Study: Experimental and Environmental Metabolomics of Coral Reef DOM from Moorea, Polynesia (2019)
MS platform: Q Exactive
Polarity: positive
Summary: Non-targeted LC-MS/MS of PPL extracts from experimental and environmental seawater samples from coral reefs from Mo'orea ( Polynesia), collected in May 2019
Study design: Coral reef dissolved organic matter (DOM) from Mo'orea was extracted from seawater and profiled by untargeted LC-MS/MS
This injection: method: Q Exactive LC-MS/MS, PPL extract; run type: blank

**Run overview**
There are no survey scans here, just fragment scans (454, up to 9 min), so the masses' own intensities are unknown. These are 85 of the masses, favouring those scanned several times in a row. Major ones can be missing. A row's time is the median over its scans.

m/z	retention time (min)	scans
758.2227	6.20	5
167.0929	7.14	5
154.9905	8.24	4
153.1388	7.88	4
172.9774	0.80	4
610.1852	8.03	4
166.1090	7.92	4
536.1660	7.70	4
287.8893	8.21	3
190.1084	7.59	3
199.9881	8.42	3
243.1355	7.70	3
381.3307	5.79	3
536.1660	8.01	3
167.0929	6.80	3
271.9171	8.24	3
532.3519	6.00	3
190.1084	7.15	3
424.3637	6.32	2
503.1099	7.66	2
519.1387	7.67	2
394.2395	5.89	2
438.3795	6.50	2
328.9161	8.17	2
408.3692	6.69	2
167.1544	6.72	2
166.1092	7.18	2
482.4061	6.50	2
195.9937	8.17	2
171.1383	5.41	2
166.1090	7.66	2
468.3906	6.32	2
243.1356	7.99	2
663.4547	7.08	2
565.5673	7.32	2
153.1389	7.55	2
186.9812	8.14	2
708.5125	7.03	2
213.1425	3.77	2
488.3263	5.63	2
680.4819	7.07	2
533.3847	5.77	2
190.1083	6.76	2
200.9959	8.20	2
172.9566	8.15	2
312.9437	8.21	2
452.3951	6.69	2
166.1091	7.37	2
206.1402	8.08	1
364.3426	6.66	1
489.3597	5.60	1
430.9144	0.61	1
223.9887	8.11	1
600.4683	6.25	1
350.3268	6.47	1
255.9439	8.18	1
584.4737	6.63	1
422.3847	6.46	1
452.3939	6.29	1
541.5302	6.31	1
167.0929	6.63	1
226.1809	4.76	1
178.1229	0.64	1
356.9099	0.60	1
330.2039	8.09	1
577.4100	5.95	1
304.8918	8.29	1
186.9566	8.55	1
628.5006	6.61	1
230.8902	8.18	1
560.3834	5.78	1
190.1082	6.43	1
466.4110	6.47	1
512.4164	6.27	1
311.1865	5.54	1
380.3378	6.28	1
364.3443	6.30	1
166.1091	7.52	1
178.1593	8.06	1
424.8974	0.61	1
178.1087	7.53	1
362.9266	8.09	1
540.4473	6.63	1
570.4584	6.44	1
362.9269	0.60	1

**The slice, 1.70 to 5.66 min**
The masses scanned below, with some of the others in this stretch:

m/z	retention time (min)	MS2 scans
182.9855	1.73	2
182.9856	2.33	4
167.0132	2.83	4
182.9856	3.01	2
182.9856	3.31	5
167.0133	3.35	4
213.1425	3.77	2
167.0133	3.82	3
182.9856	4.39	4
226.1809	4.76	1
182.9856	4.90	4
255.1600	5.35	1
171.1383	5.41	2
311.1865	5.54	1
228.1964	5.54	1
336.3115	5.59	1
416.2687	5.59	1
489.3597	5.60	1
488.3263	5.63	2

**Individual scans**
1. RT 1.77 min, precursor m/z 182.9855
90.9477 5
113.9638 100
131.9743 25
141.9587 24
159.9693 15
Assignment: Likely inorganic or metal-containing ion. (p = 0.80)

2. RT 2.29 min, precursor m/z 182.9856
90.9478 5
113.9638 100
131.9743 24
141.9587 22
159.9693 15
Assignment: Likely inorganic or metal-containing ion. (p = 0.80)

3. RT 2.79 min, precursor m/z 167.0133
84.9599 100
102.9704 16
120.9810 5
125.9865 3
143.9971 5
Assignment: Likely inorganic or metal-containing ion. (p = 0.80)

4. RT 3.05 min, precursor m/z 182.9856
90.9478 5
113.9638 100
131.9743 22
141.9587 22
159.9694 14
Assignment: Likely inorganic or metal-containing ion. (p = 0.80)

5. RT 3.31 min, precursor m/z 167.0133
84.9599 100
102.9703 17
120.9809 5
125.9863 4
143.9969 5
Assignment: Likely inorganic or metal-containing ion. (p = 0.80)

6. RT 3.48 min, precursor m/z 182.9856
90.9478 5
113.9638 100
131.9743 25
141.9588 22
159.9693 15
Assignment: Likely inorganic or metal-containing ion. (p = 0.80)

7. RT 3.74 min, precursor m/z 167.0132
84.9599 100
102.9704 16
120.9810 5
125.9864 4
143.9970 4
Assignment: Likely inorganic or metal-containing ion. (p = 0.80)

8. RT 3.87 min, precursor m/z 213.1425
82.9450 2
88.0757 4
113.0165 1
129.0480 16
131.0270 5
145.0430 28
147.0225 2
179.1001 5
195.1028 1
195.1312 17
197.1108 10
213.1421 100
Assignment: Neutral losses: H2O to 195.1312.

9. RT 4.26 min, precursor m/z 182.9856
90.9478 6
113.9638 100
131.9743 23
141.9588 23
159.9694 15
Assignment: Likely inorganic or metal-containing ion. (p = 0.80)

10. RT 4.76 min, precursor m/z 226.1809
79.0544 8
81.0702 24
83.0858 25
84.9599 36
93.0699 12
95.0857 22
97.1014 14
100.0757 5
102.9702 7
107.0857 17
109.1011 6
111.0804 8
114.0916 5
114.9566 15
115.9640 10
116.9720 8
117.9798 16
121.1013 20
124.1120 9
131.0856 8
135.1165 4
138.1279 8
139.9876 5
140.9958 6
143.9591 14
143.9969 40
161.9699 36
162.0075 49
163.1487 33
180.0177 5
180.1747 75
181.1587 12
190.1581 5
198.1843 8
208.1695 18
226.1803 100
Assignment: Neutral losses: H2O to 208.1695, CH3NO to 181.1587, CH2O2 to 180.1747. Best ion formula, uncertain: C13H24NO2+. (p = 0.80)

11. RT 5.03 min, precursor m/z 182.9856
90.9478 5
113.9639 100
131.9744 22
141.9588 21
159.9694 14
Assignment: Likely inorganic or metal-containing ion. (p = 0.80)

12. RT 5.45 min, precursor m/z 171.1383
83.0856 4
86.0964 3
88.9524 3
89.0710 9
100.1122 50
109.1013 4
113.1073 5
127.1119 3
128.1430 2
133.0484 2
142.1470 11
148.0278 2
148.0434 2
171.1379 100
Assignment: Likely formula C10H18O2 ([M+H]+, ion C10H19O2+).

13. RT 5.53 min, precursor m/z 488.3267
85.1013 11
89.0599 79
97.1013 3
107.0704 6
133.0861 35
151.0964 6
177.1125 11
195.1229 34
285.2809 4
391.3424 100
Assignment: Tentatively CCCCCCCCCCCCCCOCCOCCOCCOCCOS(=O)(=O)O or a related isomer (C22H46O8S, [M+NH4]+). (p = 0.52). Class: Organic sulfuric acids and derivatives.
Structure candidates for C22H46O8S [M+NH4]+, most likely first: CCCCCCCCCCCCCCOCCOCCOCCOCCOS(=O)(=O)O: 0.47 | other: 0.53

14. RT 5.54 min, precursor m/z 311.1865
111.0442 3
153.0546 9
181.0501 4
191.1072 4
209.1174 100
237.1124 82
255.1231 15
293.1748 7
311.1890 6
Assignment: Neutral losses: C4H8 to 255.1231. Likely formula C17H26O5 ([M+H]+, ion C17H27O5+). (p = 0.83)

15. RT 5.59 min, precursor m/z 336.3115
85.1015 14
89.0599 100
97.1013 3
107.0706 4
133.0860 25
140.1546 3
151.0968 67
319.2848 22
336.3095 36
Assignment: Neutral losses: NH3 to 319.2848. Tentatively Triethylene Glycol Monododecyl Ether, CCCCCCCCCCCCOCCOCCOCCO or a related isomer (C18H38O4, [M+NH4]+). (p = 0.60) Class: Organooxygen compounds.

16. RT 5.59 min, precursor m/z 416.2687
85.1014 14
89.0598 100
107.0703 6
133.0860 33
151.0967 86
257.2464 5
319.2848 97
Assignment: Likely 2-[2-(2-dodecoxyethoxy)ethoxy]ethyl hydrogen sulfate, CCCCCCCCCCCCOCCOCCOCCOS(=O)(=O)O or a close isomer (C18H38O7S, [M+NH4]+). (p = 0.70) Class: Organic sulfuric acids and derivatives.

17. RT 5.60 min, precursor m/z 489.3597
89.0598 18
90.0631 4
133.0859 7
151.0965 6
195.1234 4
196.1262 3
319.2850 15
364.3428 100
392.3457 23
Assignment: By mass alone: 151.0965 C6H15O4+, 133.0859 C6H13O3+, 89.0598 C4H9O2+.

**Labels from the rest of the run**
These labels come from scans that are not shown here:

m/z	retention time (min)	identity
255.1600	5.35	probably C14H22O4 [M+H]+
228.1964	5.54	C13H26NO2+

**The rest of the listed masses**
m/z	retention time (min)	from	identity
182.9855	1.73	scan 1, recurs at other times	probably an inorganic or metal-containing ion (perhaps background, or a peak's tail)
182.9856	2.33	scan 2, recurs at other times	probably an inorganic or metal-containing ion (perhaps background, or a peak's tail)
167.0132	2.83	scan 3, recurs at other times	probably an inorganic or metal-containing ion (perhaps background, or a peak's tail)
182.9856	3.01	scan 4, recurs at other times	probably an inorganic or metal-containing ion (perhaps background, or a peak's tail)
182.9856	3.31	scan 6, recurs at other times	probably an inorganic or metal-containing ion (perhaps background, or a peak's tail)
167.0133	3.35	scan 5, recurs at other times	probably an inorganic or metal-containing ion (perhaps background, or a peak's tail)
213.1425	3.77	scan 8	unassigned
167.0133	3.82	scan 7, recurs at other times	probably an inorganic or metal-containing ion (perhaps background, or a peak's tail)
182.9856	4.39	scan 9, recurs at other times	probably an inorganic or metal-containing ion (perhaps background, or a peak's tail)
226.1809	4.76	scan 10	tentatively C13H24NO2+
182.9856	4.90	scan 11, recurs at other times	probably an inorganic or metal-containing ion (perhaps background, or a peak's tail)
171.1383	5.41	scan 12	probably C10H18O2 [M+H]+
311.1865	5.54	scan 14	probably C17H26O5 [M+H]+
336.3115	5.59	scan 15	tentatively Triethylene Glycol Monododecyl Ether or an isomer, C18H38O4 [M+NH4]+, usually a lab contaminant
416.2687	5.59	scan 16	likely 2-[2-(2-dodecoxyethoxy)ethoxy]ethyl hydrogen sulfate or an isomer, C18H38O7S [M+NH4]+, usually a lab contaminant
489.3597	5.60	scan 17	unassigned
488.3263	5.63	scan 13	tentatively CCCCCCCCCCCCCCOCCOCCOCCOCCOS(=O)(=O)O or an isomer, C22H46O8S [M+NH4]+, usually a lab contaminant